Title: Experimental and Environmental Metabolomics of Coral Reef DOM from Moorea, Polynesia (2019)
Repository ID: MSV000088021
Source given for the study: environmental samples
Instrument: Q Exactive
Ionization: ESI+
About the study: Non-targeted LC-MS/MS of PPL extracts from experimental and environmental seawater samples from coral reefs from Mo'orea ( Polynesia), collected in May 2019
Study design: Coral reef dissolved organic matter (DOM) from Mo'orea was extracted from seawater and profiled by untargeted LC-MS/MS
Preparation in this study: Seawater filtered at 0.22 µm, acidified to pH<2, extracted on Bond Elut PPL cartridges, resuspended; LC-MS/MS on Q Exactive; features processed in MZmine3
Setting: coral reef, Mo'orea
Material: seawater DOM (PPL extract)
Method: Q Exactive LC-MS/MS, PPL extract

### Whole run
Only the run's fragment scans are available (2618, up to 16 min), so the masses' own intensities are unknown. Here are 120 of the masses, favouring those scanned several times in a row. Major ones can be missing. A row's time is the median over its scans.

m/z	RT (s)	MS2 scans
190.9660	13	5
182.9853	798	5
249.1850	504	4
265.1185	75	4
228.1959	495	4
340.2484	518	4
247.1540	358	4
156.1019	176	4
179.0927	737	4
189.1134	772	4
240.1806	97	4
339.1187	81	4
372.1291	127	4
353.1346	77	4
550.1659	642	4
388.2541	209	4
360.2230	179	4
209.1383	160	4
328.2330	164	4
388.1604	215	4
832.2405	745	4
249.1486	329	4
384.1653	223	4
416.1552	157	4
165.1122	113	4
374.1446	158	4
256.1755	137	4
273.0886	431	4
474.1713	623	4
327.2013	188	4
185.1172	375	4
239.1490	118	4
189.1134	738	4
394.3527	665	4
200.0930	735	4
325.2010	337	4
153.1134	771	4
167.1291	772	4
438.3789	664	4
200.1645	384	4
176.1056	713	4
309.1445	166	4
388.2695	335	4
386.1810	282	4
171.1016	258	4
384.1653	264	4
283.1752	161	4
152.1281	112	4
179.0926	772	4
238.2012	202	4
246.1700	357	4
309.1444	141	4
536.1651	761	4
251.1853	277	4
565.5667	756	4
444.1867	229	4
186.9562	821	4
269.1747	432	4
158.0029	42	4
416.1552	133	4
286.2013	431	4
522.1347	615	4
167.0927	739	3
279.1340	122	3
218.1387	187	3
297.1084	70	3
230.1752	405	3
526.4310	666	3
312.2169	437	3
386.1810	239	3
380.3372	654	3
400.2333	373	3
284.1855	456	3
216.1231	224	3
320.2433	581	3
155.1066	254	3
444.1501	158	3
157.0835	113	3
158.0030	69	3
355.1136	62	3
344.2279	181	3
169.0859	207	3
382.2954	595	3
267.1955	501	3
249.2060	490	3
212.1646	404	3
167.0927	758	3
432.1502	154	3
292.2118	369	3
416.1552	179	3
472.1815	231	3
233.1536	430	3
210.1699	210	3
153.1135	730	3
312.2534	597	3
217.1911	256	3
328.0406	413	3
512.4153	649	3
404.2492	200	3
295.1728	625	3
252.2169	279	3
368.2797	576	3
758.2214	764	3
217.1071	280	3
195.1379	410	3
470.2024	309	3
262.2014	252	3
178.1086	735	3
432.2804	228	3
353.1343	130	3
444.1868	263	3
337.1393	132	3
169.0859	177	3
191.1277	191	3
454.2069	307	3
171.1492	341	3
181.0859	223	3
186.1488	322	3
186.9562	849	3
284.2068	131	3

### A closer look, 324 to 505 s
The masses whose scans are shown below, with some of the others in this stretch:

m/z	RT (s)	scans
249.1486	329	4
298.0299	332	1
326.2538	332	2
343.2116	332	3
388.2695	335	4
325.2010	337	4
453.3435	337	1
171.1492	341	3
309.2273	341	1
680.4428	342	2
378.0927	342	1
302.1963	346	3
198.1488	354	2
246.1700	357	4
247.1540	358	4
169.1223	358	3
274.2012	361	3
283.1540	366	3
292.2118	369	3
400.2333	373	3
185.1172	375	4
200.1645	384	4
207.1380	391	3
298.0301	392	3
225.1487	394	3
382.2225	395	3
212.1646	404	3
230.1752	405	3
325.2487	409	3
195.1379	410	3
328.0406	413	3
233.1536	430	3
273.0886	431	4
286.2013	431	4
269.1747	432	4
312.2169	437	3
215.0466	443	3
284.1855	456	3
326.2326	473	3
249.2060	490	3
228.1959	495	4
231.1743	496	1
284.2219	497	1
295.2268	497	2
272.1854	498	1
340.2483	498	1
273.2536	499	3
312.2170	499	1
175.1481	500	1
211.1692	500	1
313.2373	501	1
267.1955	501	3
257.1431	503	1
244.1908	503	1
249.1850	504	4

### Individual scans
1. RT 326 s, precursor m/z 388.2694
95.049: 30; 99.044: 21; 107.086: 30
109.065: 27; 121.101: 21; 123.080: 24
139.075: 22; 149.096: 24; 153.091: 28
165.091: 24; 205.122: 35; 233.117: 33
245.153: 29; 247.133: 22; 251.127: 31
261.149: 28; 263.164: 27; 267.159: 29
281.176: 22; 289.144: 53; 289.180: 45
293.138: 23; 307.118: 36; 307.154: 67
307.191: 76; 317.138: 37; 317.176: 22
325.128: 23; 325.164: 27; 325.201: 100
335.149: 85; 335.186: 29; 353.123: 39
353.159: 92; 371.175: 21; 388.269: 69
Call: Best ion formula, uncertain: C20H38NO6+. A better scan would help confirm this. Some main peaks are unassigned, so the spectrum may be mixed.

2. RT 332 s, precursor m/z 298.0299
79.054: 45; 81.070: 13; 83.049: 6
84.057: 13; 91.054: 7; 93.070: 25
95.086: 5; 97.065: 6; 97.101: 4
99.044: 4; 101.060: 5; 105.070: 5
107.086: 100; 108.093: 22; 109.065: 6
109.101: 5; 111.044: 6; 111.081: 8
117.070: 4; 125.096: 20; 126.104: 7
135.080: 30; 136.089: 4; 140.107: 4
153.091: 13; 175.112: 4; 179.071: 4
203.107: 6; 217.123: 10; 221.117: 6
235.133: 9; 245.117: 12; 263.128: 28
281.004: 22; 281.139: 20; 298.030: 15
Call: Precursor loses NH3 to 281.004. Candidate ion formulas, none certain: C13H13ClNO3S+ 0.55. If right, neutral C13H12ClNO3S, [M+H]+. If C13H13ClNO3S+: fragments: 281.004 C13H10ClO3S+, 179.071 C10H11O3+, 135.080 C9H11O+, 117.070 C9H9+, 111.081 C7H11O+, 111.044 C6H7O2+, 109.065 C7H9O+, 107.086 C8H11+, 105.070 C8H9+, 101.060 C5H9O2+, 99.044 C5H7O2+, 97.065 C6H9O+, 95.086 C7H11+, 93.070 C7H9+, 91.054 C7H7+, 83.049 C5H7O+, 81.070 C6H9+, 79.054 C6H7+. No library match.

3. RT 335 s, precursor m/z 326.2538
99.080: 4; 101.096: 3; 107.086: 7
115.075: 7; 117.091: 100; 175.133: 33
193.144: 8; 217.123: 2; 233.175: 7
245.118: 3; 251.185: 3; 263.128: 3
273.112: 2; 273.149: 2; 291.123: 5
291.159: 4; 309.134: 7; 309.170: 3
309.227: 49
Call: Tentatively PPG (5), CC(O)COC(C)COC(C)COC(C)COC(C)CO or a related isomer (C15H32O6, [M+NH4]+). Estimated probability 0.55.
Peaks: 309.227: C15H33O6+ (NH3 lost) | 233.175: C12H25O4+ | 193.144: C9H21O4+ (C6H15NO2 lost) | 175.133: C9H19O3+ | 117.091: C6H13O2+ | 115.075: C6H11O2+ | 107.086: C8H11+ | 99.080: C6H11O+
Possible structures for C15H32O6 [M+NH4]+ (probability): 33% PPG (5), CC(O)COC(C)COC(C)COC(C)COC(C)CO | 22% OCCCOCCCOCCCOCCCOCCCO | 6% CC(O)COCC(C)OCC(C)OCC(C)OCC(C)O (in silico) | 4% CC(O)COC(C)COCC(C)OCC(C)OCC(C)O | 3% CC(O)COCC(C)OC(C)COCC(C)OC(C)CO | 32% something else

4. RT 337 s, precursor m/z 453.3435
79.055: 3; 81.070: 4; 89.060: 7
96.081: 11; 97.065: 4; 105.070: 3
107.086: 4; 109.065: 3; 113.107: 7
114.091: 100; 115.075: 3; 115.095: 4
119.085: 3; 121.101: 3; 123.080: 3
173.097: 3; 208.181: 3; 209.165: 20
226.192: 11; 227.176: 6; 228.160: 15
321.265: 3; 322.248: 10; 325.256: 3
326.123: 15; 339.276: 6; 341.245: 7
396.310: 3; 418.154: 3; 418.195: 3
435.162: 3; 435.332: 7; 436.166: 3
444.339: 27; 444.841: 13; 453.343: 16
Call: Tentatively O=C1CCCCCNC(=O)CCCCCNC(=O)CCCCCNC(=O)CCCCCN1 (C24H44N4O4, [M+H]+). Estimated probability 0.54.
Peaks: 453.343: precursor | 435.332: C24H43N4O3+ (H2O lost) | 341.245: C18H33N2O4+ (C6H12N2 lost) | 339.276: C18H35N4O2+ (C6H10O2 lost) | 322.248: C18H32N3O2+ (C6H13NO2 lost) | 228.160: C12H22NO3+ | 227.176: C12H23N2O2+ | 226.192: C12H24N3O+ | 209.165: C12H21N2O+ | 114.091: C6H12NO+ | 113.107: C6H13N2+ | 107.086: C8H11+ | 96.081: C6H10N+ | 81.070: C6H9+
Possible structures for C24H44N4O4 [M+H]+ (probability): 54% O=C1CCCCCNC(=O)CCCCCNC(=O)CCCCCNC(=O)CCCCCN1 | 46% something else

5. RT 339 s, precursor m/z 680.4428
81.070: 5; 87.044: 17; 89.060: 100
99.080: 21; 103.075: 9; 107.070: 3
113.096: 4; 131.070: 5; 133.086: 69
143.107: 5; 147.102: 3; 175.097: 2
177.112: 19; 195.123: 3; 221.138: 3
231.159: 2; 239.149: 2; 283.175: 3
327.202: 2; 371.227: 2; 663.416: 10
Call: Tentatively OCCOCCOCCOCCOCCOCCOCCCCOCCOCCOCCOCCOCCOCCOCCO or a related isomer (C30H62O15, [M+NH4]+). Estimated probability 0.52. Class: Organooxygen compounds.
Peaks: 663.416: C30H63O15+ (NH3 lost) | 177.112: C8H17O4+ | 143.107: C8H15O2+ | 133.086: C6H13O3+ | 131.070: C6H11O3+ | 103.075: C5H11O2+ | 99.080: C6H11O+ | 89.060: C4H9O2+ | 87.044: C4H7O2+ | 81.070: C6H9+

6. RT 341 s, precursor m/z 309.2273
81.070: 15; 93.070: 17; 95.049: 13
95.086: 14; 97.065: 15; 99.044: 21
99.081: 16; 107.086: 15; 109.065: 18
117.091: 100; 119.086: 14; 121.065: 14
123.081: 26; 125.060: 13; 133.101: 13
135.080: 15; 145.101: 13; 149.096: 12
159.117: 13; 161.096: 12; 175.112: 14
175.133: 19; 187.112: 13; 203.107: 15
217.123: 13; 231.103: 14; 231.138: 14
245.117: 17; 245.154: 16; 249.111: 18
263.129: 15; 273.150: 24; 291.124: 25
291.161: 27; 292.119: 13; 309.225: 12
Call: Best ion formula, uncertain: C15H33O6+. A better scan would help confirm this. Estimated probability 0.77.
Peaks: 309.225: precursor | 175.133: C9H19O3+ (C6H14O3 lost) | 161.096: C11H13O+ | 159.117: C12H15+ | 149.096: C10H13O+ | 145.101: C11H13+ | 135.080: C9H11O+ | 133.101: C10H13+ | 125.060: C7H9O2+ | 123.081: C8H11O+ | 121.065: C8H9O+ | 119.086: C9H11+ | 117.091: C6H13O2+ (C9H20O4 lost) | 109.065: C7H9O+ | 107.086: C8H11+ | 99.081: C6H11O+ | 99.044: C5H7O2+ | 97.065: C6H9O+ | 95.086: C7H11+ | 95.049: C6H7O+ | 93.070: C7H9+ | 81.070: C6H9+
Possible structures for C15H32O6 [M+H]+ (probability): 15% PPG (5), CC(O)COC(C)COC(C)COC(C)COC(C)CO | 4% CC(O)COC(C)COCC(C)OCC(C)OCC(C)O | 3% CC(O)COCC(C)OC(C)COCC(C)OC(C)CO | 78% something else

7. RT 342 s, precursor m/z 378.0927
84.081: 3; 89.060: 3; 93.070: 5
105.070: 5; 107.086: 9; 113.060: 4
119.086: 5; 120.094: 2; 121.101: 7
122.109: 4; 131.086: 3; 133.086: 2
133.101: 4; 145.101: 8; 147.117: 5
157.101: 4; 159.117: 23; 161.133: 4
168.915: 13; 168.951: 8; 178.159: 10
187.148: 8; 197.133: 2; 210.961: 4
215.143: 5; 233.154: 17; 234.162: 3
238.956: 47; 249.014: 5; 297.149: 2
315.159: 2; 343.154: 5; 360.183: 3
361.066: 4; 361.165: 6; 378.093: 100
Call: By mass alone: 161.133 C12H17+, 159.117 C12H15+, 157.101 C12H13+, 147.117 C11H15+, 145.101 C11H13+, 133.101 C10H13+, 131.086 C10H11+, 119.086 C9H11+, 113.060 C6H9O2+, 107.086 C8H11+, 105.070 C8H9+, 93.070 C7H9+, 89.060 C4H9O2+, 84.081 C5H10N+. Candidate ion formulas, none certain: C19H21ClNO3S+ 0.33. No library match.

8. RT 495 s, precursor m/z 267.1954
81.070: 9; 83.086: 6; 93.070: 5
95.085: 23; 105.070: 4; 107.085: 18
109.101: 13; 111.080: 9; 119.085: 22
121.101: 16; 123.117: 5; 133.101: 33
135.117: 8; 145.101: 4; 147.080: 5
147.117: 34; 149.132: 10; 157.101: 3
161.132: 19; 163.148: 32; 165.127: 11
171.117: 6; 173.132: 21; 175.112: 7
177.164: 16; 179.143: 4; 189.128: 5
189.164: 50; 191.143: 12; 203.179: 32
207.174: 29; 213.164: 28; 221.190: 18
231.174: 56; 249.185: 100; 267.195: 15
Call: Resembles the [M+H-H2O]+ spectrum of 12,15-dihydroxy-7-methyl-8-oxabicyclo[11.3.0]hexadeca-2,10-dien-9-one (CC1CCCC=CC2CC(O)CC2C(O)C=CC(=O)O1, m/z 263.1642); the precursor differs by +H4. That gives C16H27O3+. Treat the relationship as a lead only.
Peaks: 267.195: precursor | 249.185: C16H25O2+ (H2O lost) | 231.174: C16H23O+ (2 H2O lost) | 221.190: C15H25O+ (CH2O2 lost) | 213.164: C16H21+ (3 H2O lost) | 207.174: C14H23O+ (C2H4O2 lost) | 203.179: C15H23+ (CH2O2 + H2O lost) | 189.164: C14H21+ (C2H6O3 lost) | 177.164: C13H21+ (C3H6O3 lost) | 173.132: C13H17+ | 171.117: C13H15+ | 163.148: C12H19+ (C4H8O3 lost) | 161.132: C12H17+ (C4H10O3 lost) | 149.132: C11H17+ (C5H10O3 lost) | 147.117: C11H15+ (C5H12O3 lost) | 145.101: C11H13+ | 135.117: C10H15+ (C6H12O3 lost) | 133.101: C10H13+ (C6H14O3 lost) | 123.117: C9H15+ (C7H12O3 lost) | 119.085: C9H11+ (C7H16O3 lost) | 111.080: C7H11O+ (C9H16O2 lost) | 109.101: C8H13+ (C8H14O3 lost) | 107.085: C8H11+ (C8H16O3 lost) | 105.070: C8H9+ (C8H18O3 lost) | 95.085: C7H11+ (C9H16O3 lost) | 93.070: C7H9+ (C9H18O3 lost) | 83.086: C6H11+ (C10H16O3 lost) | 81.070: C6H9+ (C10H18O3 lost)

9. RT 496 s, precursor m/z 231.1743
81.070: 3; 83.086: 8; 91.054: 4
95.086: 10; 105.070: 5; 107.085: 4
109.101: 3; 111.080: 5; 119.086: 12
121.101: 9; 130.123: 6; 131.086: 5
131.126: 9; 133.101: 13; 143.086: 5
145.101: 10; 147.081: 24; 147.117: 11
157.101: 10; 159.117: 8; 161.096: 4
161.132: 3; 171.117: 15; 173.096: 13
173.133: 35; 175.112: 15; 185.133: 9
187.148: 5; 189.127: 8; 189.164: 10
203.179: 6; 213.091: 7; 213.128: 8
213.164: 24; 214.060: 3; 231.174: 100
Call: Ion formula C16H23O+; adduct and structure open. Estimated probability 1.00.
Peaks: 231.174: precursor | 213.164: C16H21+ (H2O lost) | 203.179: C15H23+ (CO lost) | 189.164: C14H21+ (C2H2O lost) | 189.127: C13H17O+ (C3H6 lost) | 187.148: C14H19+ (C2H4O lost) | 185.133: C14H17+ (C2H6O lost) | 175.112: C12H15O+ (C4H8 lost) | 173.133: C13H17+ (C3H6O lost) | 173.096: C12H13O+ (C4H10 lost) | 171.117: C13H15+ (C3H8O lost) | 161.132: C12H17+ (C4H6O lost) | 161.096: C11H13O+ (C5H10 lost) | 159.117: C12H15+ (C4H8O lost) | 157.101: C12H13+ (C4H10O lost) | 147.117: C11H15+ (C5H8O lost) | 147.081: C10H11O+ (C6H12 lost) | 145.101: C11H13+ (C5H10O lost) | 143.086: C11H11+ (C5H12O lost) | 133.101: C10H13+ (C6H10O lost) | 131.086: C10H11+ (C6H12O lost) | 119.086: C9H11+ (C7H12O lost) | 111.080: C7H11O+ (C9H12 lost) | 109.101: C8H13+ (C8H10O lost) | 107.085: C8H11+ (C8H12O lost) | 105.070: C8H9+ (C8H14O lost) | 95.086: C7H11+ (C9H12O lost) | 91.054: C7H7+ (C9H16O lost) | 83.086: C6H11+ (C10H12O lost) | 81.070: C6H9+ (C10H14O lost)

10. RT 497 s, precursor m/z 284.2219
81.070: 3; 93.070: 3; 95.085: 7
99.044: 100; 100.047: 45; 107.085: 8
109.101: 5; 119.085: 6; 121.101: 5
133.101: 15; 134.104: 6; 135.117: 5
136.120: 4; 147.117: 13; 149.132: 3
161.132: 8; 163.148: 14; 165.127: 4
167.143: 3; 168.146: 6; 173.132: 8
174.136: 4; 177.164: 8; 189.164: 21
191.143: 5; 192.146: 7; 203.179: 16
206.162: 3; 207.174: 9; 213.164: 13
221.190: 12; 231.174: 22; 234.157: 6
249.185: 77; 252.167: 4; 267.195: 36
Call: C16H30NO3+; most likely C16H26O3 as [M+NH4]+. No structure assigned. Estimated probability 0.99.
Peaks: 267.195: C16H27O3+ (NH3 lost) | 249.185: C16H25O2+ (H2O + NH3 lost) | 231.174: C16H23O+ (2 H2O + NH3 lost) | 221.190: C15H25O+ (CH5NO2 lost) | 213.164: C16H21+ | 207.174: C14H23O+ (C2H7NO2 lost) | 203.179: C15H23+ | 191.143: C13H19O+ | 189.164: C14H21+ | 177.164: C13H21+ (C3H9NO3 lost) | 173.132: C13H17+ | 165.127: C11H17O+ (C5H13NO2 lost) | 163.148: C12H19+ (C4H11NO3 lost) | 147.117: C11H15+ | 135.117: C10H15+ (C6H15NO3 lost) | 133.101: C10H13+ | 119.085: C9H11+ | 109.101: C8H13+ (C8H17NO3 lost) | 107.085: C8H11+ (C8H19NO3 lost) | 99.044: C5H7O2+ (C11H23NO lost) | 95.085: C7H11+ (C9H19NO3 lost)

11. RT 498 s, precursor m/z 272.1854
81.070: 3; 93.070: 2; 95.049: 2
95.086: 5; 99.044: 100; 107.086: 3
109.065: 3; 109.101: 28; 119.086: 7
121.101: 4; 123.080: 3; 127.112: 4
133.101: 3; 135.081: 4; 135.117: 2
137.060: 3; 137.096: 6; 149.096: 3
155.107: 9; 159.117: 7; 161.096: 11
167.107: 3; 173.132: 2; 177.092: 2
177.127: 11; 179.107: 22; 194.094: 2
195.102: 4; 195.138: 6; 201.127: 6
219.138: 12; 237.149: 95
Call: Ion formula C14H26NO4+; adduct and structure open. Estimated probability 1.00.
Peaks: 237.149: C14H21O3+ (H2O + NH3 lost) | 219.138: C14H19O2+ (2 H2O + NH3 lost) | 201.127: C14H17O+ | 195.138: C12H19O2+ (C2H7NO2 lost) | 195.102: C11H15O3+ | 179.107: C11H15O2+ | 177.127: C12H17O+ | 161.096: C11H13O+ | 159.117: C12H15+ | 155.107: C9H15O2+ (C5H11NO2 lost) | 137.096: C9H13O+ (C5H13NO3 lost) | 119.086: C9H11+ | 109.101: C8H13+ (C6H13NO4 lost) | 99.044: C5H7O2+ (C9H19NO2 lost) | 95.086: C7H11+ (C7H15NO4 lost)

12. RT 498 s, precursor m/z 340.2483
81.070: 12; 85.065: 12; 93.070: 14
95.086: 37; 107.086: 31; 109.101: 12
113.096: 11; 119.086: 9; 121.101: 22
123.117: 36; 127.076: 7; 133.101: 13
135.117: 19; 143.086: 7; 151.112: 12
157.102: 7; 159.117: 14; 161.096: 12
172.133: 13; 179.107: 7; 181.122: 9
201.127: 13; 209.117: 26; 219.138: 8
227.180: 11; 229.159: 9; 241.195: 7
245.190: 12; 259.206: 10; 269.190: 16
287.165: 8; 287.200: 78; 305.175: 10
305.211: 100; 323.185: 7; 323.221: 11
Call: Ion formula C19H34NO4+; adduct and structure open. Estimated probability 1.00.
Peaks: 323.221: C19H31O4+ (NH3 lost) | 305.211: C19H29O3+ (H2O + NH3 lost) | 287.200: C19H27O2+ (2 H2O + NH3 lost) | 269.190: C19H25O+ | 259.206: C18H27O+ | 245.190: C17H25O+ | 241.195: C18H25+ | 229.159: C16H21O+ | 227.180: C17H23+ | 209.117: C12H17O3+ (C7H17NO lost) | 181.122: C11H17O2+ (C8H17NO2 lost) | 179.107: C11H15O2+ (C8H19NO2 lost) | 172.133: C9H18NO2+ (C10H16O2 lost) | 161.096: C11H13O+ | 159.117: C12H15+ | 157.102: C12H13+ | 151.112: C10H15O+ (C9H19NO3 lost) | 143.086: C11H11+ | 135.117: C10H15+ | 133.101: C10H13+ | 127.076: C7H11O2+ | 123.117: C9H15+ | 119.086: C9H11+ | 113.096: C7H13O+ | 109.101: C8H13+ | 107.086: C8H11+ | 95.086: C7H11+ | 93.070: C7H9+ | 85.065: C5H9O+ | 81.070: C6H9+

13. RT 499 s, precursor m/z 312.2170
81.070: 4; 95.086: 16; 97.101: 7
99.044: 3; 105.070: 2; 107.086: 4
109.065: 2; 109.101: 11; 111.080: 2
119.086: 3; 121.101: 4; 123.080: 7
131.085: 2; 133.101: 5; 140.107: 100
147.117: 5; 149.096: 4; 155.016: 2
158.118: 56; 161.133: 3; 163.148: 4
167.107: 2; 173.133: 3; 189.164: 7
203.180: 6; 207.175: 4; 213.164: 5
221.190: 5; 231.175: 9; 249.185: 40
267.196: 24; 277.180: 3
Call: C17H30NO4+; most likely C17H29NO4 as [M+H]+. No structure assigned. Estimated probability 0.80.
Peaks: 267.196: C16H27O3+ (CH3NO lost) | 249.185: C16H25O2+ (CH5NO2 lost) | 231.175: C16H23O+ | 221.190: C15H25O+ (C2H5NO3 lost) | 213.164: C16H21+ | 207.175: C14H23O+ (C3H7NO3 lost) | 203.180: C15H23+ (C2H7NO4 lost) | 189.164: C14H21+ (C3H9NO4 lost) | 163.148: C12H19+ (C5H11NO4 lost) | 158.118: C8H16NO2+ (C9H14O2 lost) | 149.096: C10H13O+ (C7H17NO3 lost) | 147.117: C11H15+ (C6H15NO4 lost) | 140.107: C8H14NO+ (C9H16O3 lost) | 133.101: C10H13+ (C7H17NO4 lost) | 123.080: C8H11O+ (C9H19NO3 lost) | 109.101: C8H13+ | 107.086: C8H11+ | 97.101: C7H13+ | 95.086: C7H11+

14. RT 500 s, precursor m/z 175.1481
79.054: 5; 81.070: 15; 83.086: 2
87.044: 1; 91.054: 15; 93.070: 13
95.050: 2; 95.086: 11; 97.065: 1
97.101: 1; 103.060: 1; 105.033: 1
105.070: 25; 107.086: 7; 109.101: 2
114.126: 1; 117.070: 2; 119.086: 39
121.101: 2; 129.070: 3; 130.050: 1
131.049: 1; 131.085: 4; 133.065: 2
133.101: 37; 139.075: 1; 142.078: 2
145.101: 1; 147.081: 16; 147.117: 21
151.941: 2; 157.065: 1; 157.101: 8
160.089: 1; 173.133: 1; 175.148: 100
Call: Ion formula C13H19+; adduct and structure open. Possibly formed in the source. Estimated probability 1.00.
Peaks: 175.148: precursor | 147.117: C11H15+ (C2H4 lost) | 133.101: C10H13+ (C3H6 lost) | 131.085: C10H11+ (C3H8 lost) | 119.086: C9H11+ (C4H8 lost) | 117.070: C9H9+ (C4H10 lost) | 109.101: C8H13+ (C5H6 lost) | 107.086: C8H11+ (C5H8 lost) | 105.070: C8H9+ (C5H10 lost) | 95.086: C7H11+ (C6H8 lost) | 93.070: C7H9+ (C6H10 lost) | 91.054: C7H7+ (C6H12 lost) | 83.086: C6H11+ (C7H8 lost) | 81.070: C6H9+ (C7H10 lost) | 79.054: C6H7+ (C7H12 lost)

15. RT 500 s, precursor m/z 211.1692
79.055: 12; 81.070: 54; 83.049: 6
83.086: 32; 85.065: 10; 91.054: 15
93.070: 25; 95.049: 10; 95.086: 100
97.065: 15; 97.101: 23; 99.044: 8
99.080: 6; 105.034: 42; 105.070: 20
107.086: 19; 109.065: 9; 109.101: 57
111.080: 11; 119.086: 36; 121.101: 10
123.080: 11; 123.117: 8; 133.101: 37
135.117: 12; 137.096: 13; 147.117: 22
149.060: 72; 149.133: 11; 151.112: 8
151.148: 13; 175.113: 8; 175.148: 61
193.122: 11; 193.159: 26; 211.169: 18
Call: Ion formula C13H23O2+; adduct and structure open. Estimated probability 0.99.
Peaks: 211.169: precursor | 193.159: C13H21O+ (H2O lost) | 175.148: C13H19+ (2 H2O lost) | 151.148: C11H19+ (C2H4O2 lost) | 151.112: C10H15O+ (C3H8O lost) | 149.133: C11H17+ (C2H6O2 lost) | 147.117: C11H15+ | 137.096: C9H13O+ (C4H10O lost) | 135.117: C10H15+ (C3H8O2 lost) | 133.101: C10H13+ | 123.117: C9H15+ (C4H8O2 lost) | 123.080: C8H11O+ (C5H12O lost) | 111.080: C7H11O+ (C6H12O lost) | 109.101: C8H13+ (C5H10O2 lost) | 109.065: C7H9O+ (C6H14O lost) | 107.086: C8H11+ (C5H12O2 lost) | 105.070: C8H9+ | 99.080: C6H11O+ (C7H12O lost) | 99.044: C5H7O2+ (C8H16 lost) | 97.101: C7H13+ (C6H10O2 lost) | 97.065: C6H9O+ (C7H14O lost) | 95.086: C7H11+ (C6H12O2 lost) | 95.049: C6H7O+ (C7H16O lost) | 93.070: C7H9+ (C6H14O2 lost) | 91.054: C7H7+ | 85.065: C5H9O+ (C8H14O lost) | 83.086: C6H11+ (C7H12O2 lost) | 83.049: C5H7O+ (C8H16O lost) | 81.070: C6H9+ (C7H14O2 lost) | 79.055: C6H7+ (C7H16O2 lost)

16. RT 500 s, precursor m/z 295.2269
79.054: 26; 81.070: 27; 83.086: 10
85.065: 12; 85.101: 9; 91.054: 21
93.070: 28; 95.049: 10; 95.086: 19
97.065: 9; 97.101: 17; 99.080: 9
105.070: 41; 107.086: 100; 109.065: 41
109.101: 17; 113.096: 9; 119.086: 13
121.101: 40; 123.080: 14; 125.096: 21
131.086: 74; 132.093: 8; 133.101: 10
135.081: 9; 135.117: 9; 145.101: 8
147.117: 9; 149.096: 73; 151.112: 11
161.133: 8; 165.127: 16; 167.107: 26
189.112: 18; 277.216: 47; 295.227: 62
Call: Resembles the [M+H]+ spectrum of FA 18:4;O (m/z 293.2111); the precursor differs by +H2. Likely C18H30O3, observed as [M+H]+. Suggests two more hydrogens (a reduced form). The scaffold is a hypothesis.
Peaks: 295.227: precursor | 277.216: C18H29O2+ (H2O lost) | 165.127: C11H17O+ (C7H14O2 lost) | 161.133: C12H17+ (C6H14O3 lost) | 151.112: C10H15O+ (C8H16O2 lost) | 149.096: C10H13O+ (C8H18O2 lost) | 147.117: C11H15+ (C7H16O3 lost) | 145.101: C11H13+ | 135.117: C10H15+ (C8H16O3 lost) | 135.081: C9H11O+ (C9H20O2 lost) | 133.101: C10H13+ (C8H18O3 lost) | 131.086: C10H11+ | 125.096: C8H13O+ (C10H18O2 lost) | 123.080: C8H11O+ (C10H20O2 lost) | 119.086: C9H11+ (C9H20O3 lost) | 113.096: C7H13O+ (C11H18O2 lost) | 109.101: C8H13+ (C10H18O3 lost) | 109.065: C7H9O+ (C11H22O2 lost) | 107.086: C8H11+ (C10H20O3 lost) | 105.070: C8H9+ (C10H22O3 lost) | 99.080: C6H11O+ (C12H20O2 lost) | 97.101: C7H13+ (C11H18O3 lost) | 97.065: C6H9O+ (C12H22O2 lost) | 95.086: C7H11+ | 95.049: C6H7O+ | 93.070: C7H9+ | 91.054: C7H7+ | 85.101: C6H13+ | 85.065: C5H9O+ | 83.086: C6H11+ | 81.070: C6H9+ | 79.054: C6H7+

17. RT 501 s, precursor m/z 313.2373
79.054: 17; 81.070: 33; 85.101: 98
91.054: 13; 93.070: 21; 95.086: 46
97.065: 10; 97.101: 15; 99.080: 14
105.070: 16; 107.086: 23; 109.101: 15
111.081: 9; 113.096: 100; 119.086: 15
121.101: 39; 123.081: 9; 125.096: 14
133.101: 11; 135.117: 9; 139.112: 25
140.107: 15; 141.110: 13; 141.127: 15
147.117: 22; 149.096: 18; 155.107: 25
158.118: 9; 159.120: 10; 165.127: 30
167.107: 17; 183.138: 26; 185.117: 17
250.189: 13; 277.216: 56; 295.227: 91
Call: Ion formula C18H33O4+; adduct and structure open. Estimated probability 0.99.
Peaks: 295.227: C18H31O3+ (H2O lost) | 277.216: C18H29O2+ (2 H2O lost) | 185.117: C10H17O3+ (C8H16O lost) | 183.138: C11H19O2+ (C7H14O2 lost) | 167.107: C10H15O2+ (C8H18O2 lost) | 165.127: C11H17O+ (C7H16O3 lost) | 155.107: C9H15O2+ (C9H18O2 lost) | 149.096: C10H13O+ | 147.117: C11H15+ | 141.127: C9H17O+ (C9H16O3 lost) | 139.112: C9H15O+ (C9H18O3 lost) | 135.117: C10H15+ (C8H18O4 lost) | 133.101: C10H13+ | 125.096: C8H13O+ (C10H20O3 lost) | 123.081: C8H11O+ (C10H22O3 lost) | 119.086: C9H11+ | 113.096: C7H13O+ | 111.081: C7H11O+ | 109.101: C8H13+ | 107.086: C8H11+ | 105.070: C8H9+ | 99.080: C6H11O+ | 97.101: C7H13+ | 97.065: C6H9O+ | 95.086: C7H11+ | 93.070: C7H9+ | 91.054: C7H7+ | 85.101: C6H13+ | 81.070: C6H9+ | 79.054: C6H7+
Possible structures for C18H32O4 [M+H]+ (probability): 13% 10,12-dioxooctadecanoic acid, CCCCCCC(=O)CC(=O)CCCCCCCCC(=O)O | 87% something else

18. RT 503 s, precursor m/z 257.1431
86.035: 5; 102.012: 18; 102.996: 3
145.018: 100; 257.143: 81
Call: C11H21N4OS+; most likely C11H20N4OS as [M+H]+. No structure assigned. Estimated probability 0.99.

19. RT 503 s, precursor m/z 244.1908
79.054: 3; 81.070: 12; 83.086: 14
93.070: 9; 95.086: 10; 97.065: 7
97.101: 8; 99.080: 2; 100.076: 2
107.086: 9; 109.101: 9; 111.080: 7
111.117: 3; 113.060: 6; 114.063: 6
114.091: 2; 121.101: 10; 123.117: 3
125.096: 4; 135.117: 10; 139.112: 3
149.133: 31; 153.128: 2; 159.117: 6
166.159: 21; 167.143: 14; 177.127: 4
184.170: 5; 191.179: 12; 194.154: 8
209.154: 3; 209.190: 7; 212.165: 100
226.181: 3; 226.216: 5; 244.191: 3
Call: C13H26NO3+; most likely C13H25NO3 as [M+H]+. No structure assigned. Estimated probability 0.98.
Peaks: 244.191: precursor | 212.165: C12H22NO2+ (CH4O lost) | 194.154: C12H20NO+ | 184.170: C11H22NO+ (C2H4O2 lost) | 177.127: C12H17O+ | 167.143: C11H19O+ (C2H7NO2 lost) | 166.159: C11H20N+ (C2H6O3 lost) | 159.117: C12H15+ | 149.133: C11H17+ | 135.117: C10H15+ | 125.096: C8H13O+ (C5H13NO2 lost) | 113.060: C6H9O2+ (C7H17NO lost) | 111.080: C7H11O+ (C6H15NO2 lost) | 109.101: C8H13+ (C5H13NO3 lost) | 107.086: C8H11+ | 97.101: C7H13+ (C6H13NO3 lost) | 97.065: C6H9O+ (C7H17NO2 lost) | 95.086: C7H11+ (C6H15NO3 lost) | 93.070: C7H9+ | 83.086: C6H11+ (C7H15NO3 lost) | 81.070: C6H9+ (C7H17NO3 lost)

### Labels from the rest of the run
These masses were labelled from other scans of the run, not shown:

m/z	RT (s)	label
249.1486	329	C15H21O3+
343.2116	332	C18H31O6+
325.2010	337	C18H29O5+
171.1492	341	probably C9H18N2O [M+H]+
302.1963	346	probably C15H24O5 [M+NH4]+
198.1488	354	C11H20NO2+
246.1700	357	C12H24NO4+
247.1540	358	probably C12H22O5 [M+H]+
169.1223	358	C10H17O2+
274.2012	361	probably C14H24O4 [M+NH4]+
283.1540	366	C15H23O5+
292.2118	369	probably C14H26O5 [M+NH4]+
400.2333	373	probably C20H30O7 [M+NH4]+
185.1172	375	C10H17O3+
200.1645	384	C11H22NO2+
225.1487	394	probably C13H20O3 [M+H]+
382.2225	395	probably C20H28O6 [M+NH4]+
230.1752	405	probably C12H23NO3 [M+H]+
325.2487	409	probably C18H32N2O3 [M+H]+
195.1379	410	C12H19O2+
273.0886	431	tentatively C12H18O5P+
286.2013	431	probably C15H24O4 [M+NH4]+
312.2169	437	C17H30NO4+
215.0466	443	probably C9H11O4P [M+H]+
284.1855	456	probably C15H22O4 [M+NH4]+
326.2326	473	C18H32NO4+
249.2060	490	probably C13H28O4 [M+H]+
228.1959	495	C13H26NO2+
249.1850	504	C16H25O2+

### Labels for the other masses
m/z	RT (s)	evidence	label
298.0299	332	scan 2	unknown
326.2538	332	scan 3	tentatively PPG (5) or an isomer, C15H32O6 [M+NH4]+, usually a lab contaminant
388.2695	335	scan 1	tentatively C20H38NO6+ (the spectrum may be mixed)
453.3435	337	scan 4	tentatively O=C1CCCCCNC(=O)CCCCCNC(=O)CCCCCNC(=O)CCCCCN1, C24H44N4O4 [M+H]+, usually a lab contaminant
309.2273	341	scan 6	tentatively C15H33O6+
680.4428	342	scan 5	tentatively OCCOCCOCCOCCOCCOCCOCCCCOCCOCCOCCOCCOCCOCCOCCO or an isomer, C30H62O15 [M+NH4]+, usually a lab contaminant
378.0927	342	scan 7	unknown
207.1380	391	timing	probably [M+H-H2O]+ of the molecule that gives 225.1487 (C13H20O3)
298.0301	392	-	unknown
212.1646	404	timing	probably [M+H-H2O]+ of the molecule that gives 230.1752 (C12H23NO3)
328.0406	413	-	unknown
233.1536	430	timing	probably [M+H-2H2O]+ of the molecule that gives 286.2013 (C15H24O4)
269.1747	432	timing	probably [M+H]+ of the molecule that gives 286.2013 (C15H24O4)
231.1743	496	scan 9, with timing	probably [M+H-2H2O]+ of the molecule that gives 284.2219 (C16H26O3)
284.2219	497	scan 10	probably C16H26O3 [M+NH4]+
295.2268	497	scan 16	probably C18H30O3 [M+H]+
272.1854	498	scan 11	C14H26NO4+
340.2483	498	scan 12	C19H34NO4+
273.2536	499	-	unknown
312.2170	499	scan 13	probably C17H29NO4 [M+H]+
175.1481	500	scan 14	C13H19+
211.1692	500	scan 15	C13H23O2+
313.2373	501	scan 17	C18H33O4+
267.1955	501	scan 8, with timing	probably [M+H]+ of the molecule that gives 284.2219 (C16H26O3)
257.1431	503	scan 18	probably C11H20N4OS [M+H]+
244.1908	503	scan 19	probably C13H25NO3 [M+H]+

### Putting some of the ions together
- At 394 s, 2 masses probably come from one molecule, C13H20O3: 225.1487 [M+H]+ and 207.1380 [M+H-H2O]+.
- At 405 s, 2 masses probably come from one molecule, C12H23NO3: 230.1752 [M+H]+ and 212.1646 [M+H-H2O]+.
- At 431 s, 3 masses probably come from one molecule, C15H24O4: 286.2013 [M+NH4]+, 269.1747 [M+H]+ and 233.1536 [M+H-2H2O]+.
- At 497 s, 3 masses probably come from one molecule, C16H26O3: 284.2219 [M+NH4]+, 267.1955 [M+H]+ and 231.1743 [M+H-2H2O]+.